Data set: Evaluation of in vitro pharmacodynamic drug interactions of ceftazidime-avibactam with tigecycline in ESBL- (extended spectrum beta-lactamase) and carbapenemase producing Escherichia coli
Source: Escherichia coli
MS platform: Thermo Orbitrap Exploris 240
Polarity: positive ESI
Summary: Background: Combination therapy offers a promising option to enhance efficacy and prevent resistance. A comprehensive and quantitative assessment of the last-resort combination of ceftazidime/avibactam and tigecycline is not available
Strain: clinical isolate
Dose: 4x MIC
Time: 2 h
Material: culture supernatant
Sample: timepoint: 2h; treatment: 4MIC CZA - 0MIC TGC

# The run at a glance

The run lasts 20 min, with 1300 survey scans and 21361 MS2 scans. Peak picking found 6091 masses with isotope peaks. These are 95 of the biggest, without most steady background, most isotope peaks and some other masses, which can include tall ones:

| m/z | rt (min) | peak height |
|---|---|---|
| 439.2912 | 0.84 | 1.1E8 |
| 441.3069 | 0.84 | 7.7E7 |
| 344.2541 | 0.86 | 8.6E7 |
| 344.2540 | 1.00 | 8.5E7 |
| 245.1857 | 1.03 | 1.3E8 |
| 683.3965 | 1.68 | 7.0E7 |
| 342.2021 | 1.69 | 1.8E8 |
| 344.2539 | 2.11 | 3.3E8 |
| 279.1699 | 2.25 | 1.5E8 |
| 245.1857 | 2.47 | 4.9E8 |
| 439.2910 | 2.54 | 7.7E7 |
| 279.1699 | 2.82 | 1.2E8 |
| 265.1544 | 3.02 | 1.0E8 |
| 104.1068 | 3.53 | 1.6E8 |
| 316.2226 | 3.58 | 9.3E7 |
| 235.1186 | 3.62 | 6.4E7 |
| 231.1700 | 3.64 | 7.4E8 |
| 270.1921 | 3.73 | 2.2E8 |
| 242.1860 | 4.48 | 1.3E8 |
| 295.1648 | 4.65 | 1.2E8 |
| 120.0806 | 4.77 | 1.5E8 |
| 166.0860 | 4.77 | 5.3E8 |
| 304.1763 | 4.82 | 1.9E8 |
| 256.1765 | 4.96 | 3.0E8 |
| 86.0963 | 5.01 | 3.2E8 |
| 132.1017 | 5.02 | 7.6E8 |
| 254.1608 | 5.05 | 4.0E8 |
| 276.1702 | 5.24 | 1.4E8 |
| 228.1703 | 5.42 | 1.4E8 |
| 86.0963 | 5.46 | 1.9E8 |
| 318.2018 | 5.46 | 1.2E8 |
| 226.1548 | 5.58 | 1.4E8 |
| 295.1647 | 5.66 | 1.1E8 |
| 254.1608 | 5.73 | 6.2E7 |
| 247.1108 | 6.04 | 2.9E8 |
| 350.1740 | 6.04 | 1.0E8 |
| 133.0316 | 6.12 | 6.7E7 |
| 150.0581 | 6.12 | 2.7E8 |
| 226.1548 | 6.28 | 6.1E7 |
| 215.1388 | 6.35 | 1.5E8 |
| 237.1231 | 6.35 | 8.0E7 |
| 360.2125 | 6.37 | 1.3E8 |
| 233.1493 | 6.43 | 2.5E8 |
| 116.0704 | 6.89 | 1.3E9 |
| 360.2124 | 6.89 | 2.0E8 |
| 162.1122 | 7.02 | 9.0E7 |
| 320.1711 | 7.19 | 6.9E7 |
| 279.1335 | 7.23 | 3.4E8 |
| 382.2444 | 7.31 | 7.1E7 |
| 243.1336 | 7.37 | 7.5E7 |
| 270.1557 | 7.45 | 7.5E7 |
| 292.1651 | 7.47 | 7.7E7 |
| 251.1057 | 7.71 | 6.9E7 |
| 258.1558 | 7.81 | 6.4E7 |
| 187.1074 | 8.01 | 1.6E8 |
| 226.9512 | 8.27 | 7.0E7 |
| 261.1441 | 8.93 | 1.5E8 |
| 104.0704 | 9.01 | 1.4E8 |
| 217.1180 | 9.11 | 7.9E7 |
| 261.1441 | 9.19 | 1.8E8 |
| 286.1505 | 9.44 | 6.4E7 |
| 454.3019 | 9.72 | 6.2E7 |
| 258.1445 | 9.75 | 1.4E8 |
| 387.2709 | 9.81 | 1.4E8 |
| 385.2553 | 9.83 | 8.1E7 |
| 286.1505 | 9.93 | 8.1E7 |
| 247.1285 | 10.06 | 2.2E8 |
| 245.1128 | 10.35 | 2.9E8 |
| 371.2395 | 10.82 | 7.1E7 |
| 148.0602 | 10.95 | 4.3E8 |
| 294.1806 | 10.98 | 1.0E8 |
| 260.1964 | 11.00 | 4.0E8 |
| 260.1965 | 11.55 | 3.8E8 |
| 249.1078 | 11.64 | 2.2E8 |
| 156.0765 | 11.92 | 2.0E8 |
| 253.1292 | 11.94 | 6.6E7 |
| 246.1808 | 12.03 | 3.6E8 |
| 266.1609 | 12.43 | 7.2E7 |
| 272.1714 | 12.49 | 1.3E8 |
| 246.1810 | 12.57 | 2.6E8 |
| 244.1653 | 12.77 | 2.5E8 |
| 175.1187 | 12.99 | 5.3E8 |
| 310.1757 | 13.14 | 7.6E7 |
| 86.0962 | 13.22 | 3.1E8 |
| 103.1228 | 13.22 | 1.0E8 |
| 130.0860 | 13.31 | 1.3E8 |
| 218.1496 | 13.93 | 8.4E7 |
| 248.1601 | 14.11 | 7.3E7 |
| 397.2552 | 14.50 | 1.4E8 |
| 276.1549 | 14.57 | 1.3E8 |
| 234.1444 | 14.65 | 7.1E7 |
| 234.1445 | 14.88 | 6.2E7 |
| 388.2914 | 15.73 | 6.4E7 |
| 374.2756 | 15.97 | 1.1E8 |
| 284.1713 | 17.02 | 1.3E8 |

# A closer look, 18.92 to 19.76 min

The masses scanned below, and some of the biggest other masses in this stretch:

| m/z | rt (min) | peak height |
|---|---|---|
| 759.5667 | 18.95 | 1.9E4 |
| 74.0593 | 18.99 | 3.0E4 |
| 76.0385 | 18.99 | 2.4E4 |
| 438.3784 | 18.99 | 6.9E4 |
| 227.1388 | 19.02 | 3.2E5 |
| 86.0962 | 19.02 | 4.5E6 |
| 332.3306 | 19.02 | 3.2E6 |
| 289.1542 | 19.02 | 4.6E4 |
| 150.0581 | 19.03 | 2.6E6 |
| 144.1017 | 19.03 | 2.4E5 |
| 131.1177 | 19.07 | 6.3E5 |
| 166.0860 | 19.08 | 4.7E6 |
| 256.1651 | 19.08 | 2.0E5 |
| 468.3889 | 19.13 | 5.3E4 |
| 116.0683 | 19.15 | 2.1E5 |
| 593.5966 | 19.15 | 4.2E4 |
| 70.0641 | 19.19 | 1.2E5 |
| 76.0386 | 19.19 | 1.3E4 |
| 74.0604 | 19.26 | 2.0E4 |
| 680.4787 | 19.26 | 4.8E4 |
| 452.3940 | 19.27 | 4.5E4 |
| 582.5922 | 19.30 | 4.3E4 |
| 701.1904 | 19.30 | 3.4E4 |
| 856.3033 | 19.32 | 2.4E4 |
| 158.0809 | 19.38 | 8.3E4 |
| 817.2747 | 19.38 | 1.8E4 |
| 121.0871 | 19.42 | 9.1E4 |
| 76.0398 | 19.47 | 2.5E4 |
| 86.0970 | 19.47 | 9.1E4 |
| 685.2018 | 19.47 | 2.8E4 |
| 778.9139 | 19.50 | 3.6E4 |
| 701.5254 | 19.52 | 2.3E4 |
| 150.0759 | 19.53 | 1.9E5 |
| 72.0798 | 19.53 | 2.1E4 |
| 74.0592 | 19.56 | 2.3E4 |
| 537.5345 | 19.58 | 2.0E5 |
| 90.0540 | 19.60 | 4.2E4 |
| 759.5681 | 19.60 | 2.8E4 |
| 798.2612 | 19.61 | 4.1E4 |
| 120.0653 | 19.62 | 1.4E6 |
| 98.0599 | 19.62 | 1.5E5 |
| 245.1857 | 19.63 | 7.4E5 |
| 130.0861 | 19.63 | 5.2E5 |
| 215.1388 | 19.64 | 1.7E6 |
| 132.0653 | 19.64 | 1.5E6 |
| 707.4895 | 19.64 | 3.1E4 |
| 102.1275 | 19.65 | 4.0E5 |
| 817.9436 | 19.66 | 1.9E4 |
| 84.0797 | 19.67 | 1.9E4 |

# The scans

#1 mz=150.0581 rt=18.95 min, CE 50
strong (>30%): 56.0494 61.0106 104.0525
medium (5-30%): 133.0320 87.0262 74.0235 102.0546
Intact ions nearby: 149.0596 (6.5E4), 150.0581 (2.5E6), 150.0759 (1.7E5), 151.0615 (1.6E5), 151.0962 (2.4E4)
Level 2: Methionine | C5H11NO2S | [M+H]+ | CSCCC(N)C(=O)O. Belongs to Carboxylic acids and derivatives.
Assigned peaks: 56.0494 C3H6N+ (C2H6O2S lost); 61.0106 C2H5S+ (C3H7NO2 lost); 74.0235 C2H4NO2+ (C3H8S lost); 87.0262 C4H7S+ (CH5NO2 lost); 102.0546 C4H8NO2+ (CH4S lost); 104.0525 C4H10NS+ (CH2O2 lost); 133.0320 C5H9O2S+ (NH3 lost)

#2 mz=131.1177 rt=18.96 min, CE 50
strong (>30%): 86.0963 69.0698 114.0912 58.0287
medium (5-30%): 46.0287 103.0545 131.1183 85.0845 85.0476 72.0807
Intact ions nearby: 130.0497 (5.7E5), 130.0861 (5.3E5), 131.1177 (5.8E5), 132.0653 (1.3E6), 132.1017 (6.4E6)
C6H15N2O+; most likely C6H14N2O as [M+H]+. No structure assigned. Class: Carboxylic acids and derivatives.
Assigned peaks: 46.0287 CH4NO+ (C5H11N lost); 58.0287 C2H4NO+ (C4H11N lost); 69.0698 C5H9+ (CH6N2O lost); 72.0807 C4H10N+ (C2H5NO lost); 86.0963 C5H12N+ (CH3NO lost); 114.0912 C6H12NO+ (NH3 lost); 131.1183 precursor
Structure candidates for C6H14N2O [M+H]+, most likely first: 0.45 N-(5-aminopentyl)formamide, NCCCCCNC=O; 0.55 none of these

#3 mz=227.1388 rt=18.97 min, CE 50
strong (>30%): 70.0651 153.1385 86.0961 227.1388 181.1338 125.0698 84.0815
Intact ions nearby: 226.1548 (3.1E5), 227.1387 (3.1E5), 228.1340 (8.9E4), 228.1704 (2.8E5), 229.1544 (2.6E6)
C11H19N2O3+; most likely C11H18N2O3 as [M+H]+. No structure assigned. Class: Carboxylic acids and derivatives.
Assigned peaks: 70.0651 C4H8N+ (C7H11NO3 lost); 84.0815 C5H10N+ (C6H9NO3 lost); 86.0961 C5H12N+ (C6H7NO3 lost); 125.0698 C6H9N2O+ (C5H10O2 lost); 153.1385 C9H17N2+ (C2H2O3 lost); 181.1338 C10H17N2O+ (CH2O2 lost); 227.1388 precursor
Structure candidates for C11H18N2O3 [M+H]+, most likely first: 0.08 CCC(C)C1NC(=O)C2C(O)CCN2C1=O; 0.05 CCC(C)C1NC(=O)C2CCC(O)N2C1=O; 0.04 cyclo(2-Hydroxy-Pro-Leu), CC(C)CC1NC(=O)C2(O)CCCN2C1=O; 0.04 Staphyloamide A, CCC(C)C1NC(=O)C2(O)CCCN2C1=O; 0.03 CC(C)CC1NC(=O)C2C(O)CCN2C1=O; 0.76 none of these

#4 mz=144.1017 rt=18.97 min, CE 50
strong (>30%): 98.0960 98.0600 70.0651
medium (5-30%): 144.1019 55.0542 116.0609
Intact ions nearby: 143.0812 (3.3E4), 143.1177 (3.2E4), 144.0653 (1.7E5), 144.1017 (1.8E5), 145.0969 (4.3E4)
Ion formula C7H14NO2+; adduct and structure open.
Assigned peaks: 55.0542 C4H7+ (C3H7NO2 lost); 70.0651 C4H8N+ (C3H6O2 lost); 98.0600 C5H8NO+ (C2H6O lost); 98.0960 C6H12N+ (CH2O2 lost); 144.1019 precursor

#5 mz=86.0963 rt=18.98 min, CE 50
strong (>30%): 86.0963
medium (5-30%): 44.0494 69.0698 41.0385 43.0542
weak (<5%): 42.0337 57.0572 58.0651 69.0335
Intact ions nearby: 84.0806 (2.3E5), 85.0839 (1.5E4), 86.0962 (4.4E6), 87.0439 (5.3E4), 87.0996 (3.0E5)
Ion formula C5H12N+; adduct and structure open.
Assigned peaks: 41.0385 C3H5+ (C2H7N lost); 42.0337 C2H4N+ (C3H8 lost); 43.0542 C3H7+ (C2H5N lost); 44.0494 C2H6N+ (C3H6 lost); 58.0651 C3H8N+ (C2H4 lost); 69.0698 C5H9+ (NH3 lost); 86.0963 precursor

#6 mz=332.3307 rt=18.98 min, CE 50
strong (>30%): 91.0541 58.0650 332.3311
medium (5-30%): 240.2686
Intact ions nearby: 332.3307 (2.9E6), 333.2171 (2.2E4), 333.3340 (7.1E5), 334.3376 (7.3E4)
Benzyl-dimethyl-tetradecylammonium, CCCCCCCCCCCCCC[N+](C)(C)Cc1ccccc1 or a close isomer (C23H42N, [M]+). Class: Benzene and substituted derivatives.
Assigned peaks: 58.0650 C3H8N+; 91.0541 C7H7+; 240.2686 C16H34N+ (C7H8 lost); 332.3311 precursor

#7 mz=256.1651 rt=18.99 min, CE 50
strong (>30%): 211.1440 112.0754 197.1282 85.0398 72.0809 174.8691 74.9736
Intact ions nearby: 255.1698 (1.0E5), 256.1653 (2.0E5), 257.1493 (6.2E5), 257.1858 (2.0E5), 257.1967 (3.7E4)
Best ion formula, uncertain: C12H22N3O3+.
Assigned peaks: 72.0809 C4H10N+ (C8H12N2O3 lost); 85.0398 C3H5N2O+ (C9H17NO2 lost); 112.0754 C6H10NO+ (C6H12N2O2 lost); 197.1282 C10H17N2O2+ (C2H5NO lost); 211.1440 C11H19N2O2+ (CH3NO lost)

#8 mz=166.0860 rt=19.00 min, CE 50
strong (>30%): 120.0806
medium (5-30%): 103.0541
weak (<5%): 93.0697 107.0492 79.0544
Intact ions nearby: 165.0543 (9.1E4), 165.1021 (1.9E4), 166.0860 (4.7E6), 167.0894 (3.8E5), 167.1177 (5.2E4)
Level 2: Phenylalanine | C9H11NO2 | [M+H]+ | NC(Cc1ccccc1)C(=O)O. (Carboxylic acids and derivatives).
Assigned peaks: 79.0544 C6H7+ (C3H5NO2 lost); 93.0697 C7H9+ (C2H3NO2 lost); 103.0541 C8H7+ (CH5NO2 lost); 107.0492 C7H7O+ (C2H5NO lost); 120.0806 C8H10N+ (CH2O2 lost)

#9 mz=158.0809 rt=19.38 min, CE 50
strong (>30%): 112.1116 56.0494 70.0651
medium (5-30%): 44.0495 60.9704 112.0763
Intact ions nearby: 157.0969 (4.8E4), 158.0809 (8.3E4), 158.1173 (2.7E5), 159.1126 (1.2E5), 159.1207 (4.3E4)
C7H12NO3+; most likely C7H11NO3 as [M+H]+. No structure assigned. The spectrum may be mixed.
Assigned peaks: 44.0495 C2H6N+ (C5H6O3 lost); 56.0494 C3H6N+ (C4H6O3 lost); 70.0651 C4H8N+ (C3H4O3 lost); 112.0763 C6H10NO+ (CH2O2 lost)
Structure candidates for C7H11NO3 [M+H]+, most likely first: 0.14 N-acetylproline, CC(=O)N1CCCC1C(=O)O; 0.05 5-methyl-6-oxopiperidine-2-carboxylic acid, CC1CCC(C(=O)O)NC1=O; 0.81 none of these

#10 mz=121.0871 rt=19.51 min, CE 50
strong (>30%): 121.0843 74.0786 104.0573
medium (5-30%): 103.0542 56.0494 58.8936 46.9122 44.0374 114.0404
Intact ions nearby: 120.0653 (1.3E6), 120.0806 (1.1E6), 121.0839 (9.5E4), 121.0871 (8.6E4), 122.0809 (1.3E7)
Small ions: 56.0494 C3H6N+. No formula scored well. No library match. The spectrum may be mixed.

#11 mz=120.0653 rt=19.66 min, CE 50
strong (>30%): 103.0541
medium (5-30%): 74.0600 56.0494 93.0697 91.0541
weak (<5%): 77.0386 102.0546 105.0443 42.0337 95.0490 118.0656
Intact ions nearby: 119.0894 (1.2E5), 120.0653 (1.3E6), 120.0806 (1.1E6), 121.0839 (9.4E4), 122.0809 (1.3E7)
Ion formula C4H10NO3+; adduct and structure open.

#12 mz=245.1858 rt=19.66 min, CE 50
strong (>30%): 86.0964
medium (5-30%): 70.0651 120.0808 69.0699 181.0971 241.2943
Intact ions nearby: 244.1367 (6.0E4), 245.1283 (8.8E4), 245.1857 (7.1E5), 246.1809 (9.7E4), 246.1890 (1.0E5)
[M+H]+ of C12H24N2O3; a weak lead is H-Leu-Ile-OH, CCC(C)C(NC(=O)C(N)CC(C)C)C(=O)O or something close to it.
Assigned peaks: 69.0699 C5H9+ (C7H16N2O3 lost); 70.0651 C4H8N+ (C8H17NO3 lost); 86.0964 C5H12N+ (C7H13NO3 lost); 120.0808 C8H10N+

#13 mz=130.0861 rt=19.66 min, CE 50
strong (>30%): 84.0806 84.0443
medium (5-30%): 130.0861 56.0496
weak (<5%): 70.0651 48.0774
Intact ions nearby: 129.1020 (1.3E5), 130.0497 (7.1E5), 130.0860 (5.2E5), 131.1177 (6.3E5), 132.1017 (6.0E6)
[M+H]+ of C6H11NO2; best candidate, uncertain: Pipecolic acid, O=C(O)C1CCCCN1. Class: Carboxylic acids and derivatives. The spectrum may be mixed.
Assigned peaks: 56.0496 C3H6N+ (C3H6O2 lost); 84.0443 C4H6NO+ (C2H6O lost); 84.0806 C5H10N+ (CH2O2 lost); 130.0861 precursor
Structure candidates for C6H11NO2 [M+H]+, most likely first: 0.70 Pipecolic acid, O=C(O)C1CCCCN1; 0.30 none of these

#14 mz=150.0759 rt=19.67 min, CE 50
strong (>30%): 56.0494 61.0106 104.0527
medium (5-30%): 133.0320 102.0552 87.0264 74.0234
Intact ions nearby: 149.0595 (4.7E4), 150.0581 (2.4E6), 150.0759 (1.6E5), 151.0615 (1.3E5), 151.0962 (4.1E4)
C5H12NO4+; most likely C5H11NO4 as [M+H]+. No structure assigned. Much of the strong signal is not assigned to this ion. The spectrum may be mixed.

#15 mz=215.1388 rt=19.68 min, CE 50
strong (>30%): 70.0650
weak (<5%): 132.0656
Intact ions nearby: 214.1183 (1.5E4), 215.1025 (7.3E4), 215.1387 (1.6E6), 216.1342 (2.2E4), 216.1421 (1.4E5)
[M+H]+ of C10H18N2O3; probably H-Pro-Val-OH, CC(C)C(NC(=O)C1CCCN1)C(=O)O or a near isomer. Class: Carboxylic acids and derivatives.
Assigned peaks: 70.0650 C4H8N+ (C6H11NO3 lost)

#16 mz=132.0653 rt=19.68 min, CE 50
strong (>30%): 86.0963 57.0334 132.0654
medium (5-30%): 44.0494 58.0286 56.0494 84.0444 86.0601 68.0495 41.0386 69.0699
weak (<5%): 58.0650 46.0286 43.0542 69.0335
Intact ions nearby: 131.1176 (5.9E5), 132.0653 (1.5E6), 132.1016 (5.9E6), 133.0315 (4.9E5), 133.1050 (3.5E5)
Ion formula C5H10NO3+; adduct and structure open. The spectrum may be mixed.

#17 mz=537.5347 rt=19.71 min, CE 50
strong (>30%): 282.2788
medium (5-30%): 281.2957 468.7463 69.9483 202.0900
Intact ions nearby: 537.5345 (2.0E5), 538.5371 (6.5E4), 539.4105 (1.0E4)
C34H69N2O2+; most likely C34H68N2O2 as [M+H]+. No structure assigned. Class: Fatty Acyls.
Assigned peaks: 281.2957 C18H37N2+; 282.2788 C18H36NO+
Structure candidates for C34H68N2O2 [M+H]+, most likely first: 0.47 N-[2-(hexadecanoylamino)ethyl]hexadecanamide, CCCCCCCCCCCCCCCC(=O)NCCNC(=O)CCCCCCCCCCCCCCC; 0.08 2-hexyl-N-[2-(2-hexyldecanoylamino)ethyl]decanamide, CCCCCCCCC(CCCCCC)C(=O)NCCNC(=O)C(CCCCCC)CCCCCCCC; 0.45 none of these

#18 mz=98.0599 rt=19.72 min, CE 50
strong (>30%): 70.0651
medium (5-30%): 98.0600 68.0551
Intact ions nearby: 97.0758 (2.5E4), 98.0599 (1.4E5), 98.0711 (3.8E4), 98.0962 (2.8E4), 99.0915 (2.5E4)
Ion formula C5H8NO+; adduct and structure open. A better scan would help confirm this.
Assigned peaks: 70.0651 C4H8N+ (CO lost); 98.0600 precursor
Structure candidates for C5H9NO2 [M+H-H2O]+, most likely first: 0.25 Proline, O=C(O)C1CCCN1; 0.75 none of these

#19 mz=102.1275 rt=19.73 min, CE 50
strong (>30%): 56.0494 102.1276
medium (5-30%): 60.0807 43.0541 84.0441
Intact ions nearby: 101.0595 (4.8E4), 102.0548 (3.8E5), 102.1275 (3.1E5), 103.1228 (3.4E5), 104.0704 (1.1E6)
C6H16N+; most likely C6H15N as [M+H]+. No structure assigned. The spectrum may be mixed.

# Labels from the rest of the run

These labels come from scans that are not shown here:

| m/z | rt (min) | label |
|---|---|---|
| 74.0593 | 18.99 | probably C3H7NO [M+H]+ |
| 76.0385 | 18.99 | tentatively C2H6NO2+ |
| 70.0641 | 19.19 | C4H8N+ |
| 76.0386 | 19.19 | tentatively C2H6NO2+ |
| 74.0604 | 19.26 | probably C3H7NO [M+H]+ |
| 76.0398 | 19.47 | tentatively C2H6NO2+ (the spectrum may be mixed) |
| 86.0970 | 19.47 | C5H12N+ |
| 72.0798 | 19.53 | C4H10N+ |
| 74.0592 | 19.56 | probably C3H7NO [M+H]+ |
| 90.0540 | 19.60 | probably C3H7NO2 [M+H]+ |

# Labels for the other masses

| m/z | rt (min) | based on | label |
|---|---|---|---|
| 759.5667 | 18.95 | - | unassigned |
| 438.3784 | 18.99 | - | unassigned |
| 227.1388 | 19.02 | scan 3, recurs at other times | probably C11H18N2O3 [M+H]+ (perhaps background, or a peak's tail) |
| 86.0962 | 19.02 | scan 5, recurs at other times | C5H12N+ (perhaps background, or a peak's tail) |
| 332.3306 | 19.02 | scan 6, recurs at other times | Benzyl-dimethyl-tetradecylammonium or an isomer, C23H42N [M]+, usually a lab contaminant (perhaps background, or a peak's tail) |
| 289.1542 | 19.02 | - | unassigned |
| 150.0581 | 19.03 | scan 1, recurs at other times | putatively Methionine, C5H11NO2S [M+H]+ (perhaps background, or a peak's tail) |
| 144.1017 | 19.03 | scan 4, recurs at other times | C7H14NO2+ (perhaps background, or a peak's tail) |
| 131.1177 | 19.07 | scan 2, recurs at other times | probably C6H14N2O [M+H]+ (perhaps background, or a peak's tail) |
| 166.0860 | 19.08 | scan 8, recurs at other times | putatively Phenylalanine, C9H11NO2 [M+H]+ (perhaps background, or a peak's tail) |
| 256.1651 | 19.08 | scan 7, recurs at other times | tentatively C12H22N3O3+ (perhaps background, or a peak's tail) |
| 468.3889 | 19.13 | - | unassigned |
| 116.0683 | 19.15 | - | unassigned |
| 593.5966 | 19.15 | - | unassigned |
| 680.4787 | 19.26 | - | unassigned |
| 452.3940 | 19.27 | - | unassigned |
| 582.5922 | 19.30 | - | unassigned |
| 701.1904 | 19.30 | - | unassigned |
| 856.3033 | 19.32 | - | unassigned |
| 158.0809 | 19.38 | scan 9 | probably C7H11NO3 [M+H]+ (the spectrum may be mixed) |
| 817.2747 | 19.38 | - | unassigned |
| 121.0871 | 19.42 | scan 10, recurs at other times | unassigned (perhaps background, or a peak's tail) |
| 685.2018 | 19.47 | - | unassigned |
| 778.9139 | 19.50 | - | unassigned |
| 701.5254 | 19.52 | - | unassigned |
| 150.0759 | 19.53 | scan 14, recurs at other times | probably C5H11NO4 [M+H]+ (the spectrum may be mixed) (perhaps background, or a peak's tail) |
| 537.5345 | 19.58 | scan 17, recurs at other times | probably C34H68N2O2 [M+H]+ (perhaps background, or a peak's tail) |
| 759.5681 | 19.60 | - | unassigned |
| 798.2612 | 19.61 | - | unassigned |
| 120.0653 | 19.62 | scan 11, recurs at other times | probably C4H10NO3+ (perhaps background, or a peak's tail) |
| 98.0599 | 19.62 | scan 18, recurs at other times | probably C5H8NO+ (perhaps background, or a peak's tail) |
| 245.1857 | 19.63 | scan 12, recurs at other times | tentatively H-Leu-Ile-OH or an isomer, C12H24N2O3 [M+H]+ (perhaps background, or a peak's tail) |
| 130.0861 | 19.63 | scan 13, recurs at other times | tentatively Pipecolic acid, C6H11NO2 [M+H]+ (the spectrum may be mixed) (perhaps background, or a peak's tail) |
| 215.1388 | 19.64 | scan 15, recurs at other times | likely H-Pro-Val-OH or an isomer, C10H18N2O3 [M+H]+ (perhaps background, or a peak's tail) |
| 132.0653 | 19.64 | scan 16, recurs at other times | probably C5H10NO3+ (the spectrum may be mixed) (perhaps background, or a peak's tail) |
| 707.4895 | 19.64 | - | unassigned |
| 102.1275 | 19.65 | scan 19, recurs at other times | probably C6H15N [M+H]+ (the spectrum may be mixed) (perhaps background, or a peak's tail) |
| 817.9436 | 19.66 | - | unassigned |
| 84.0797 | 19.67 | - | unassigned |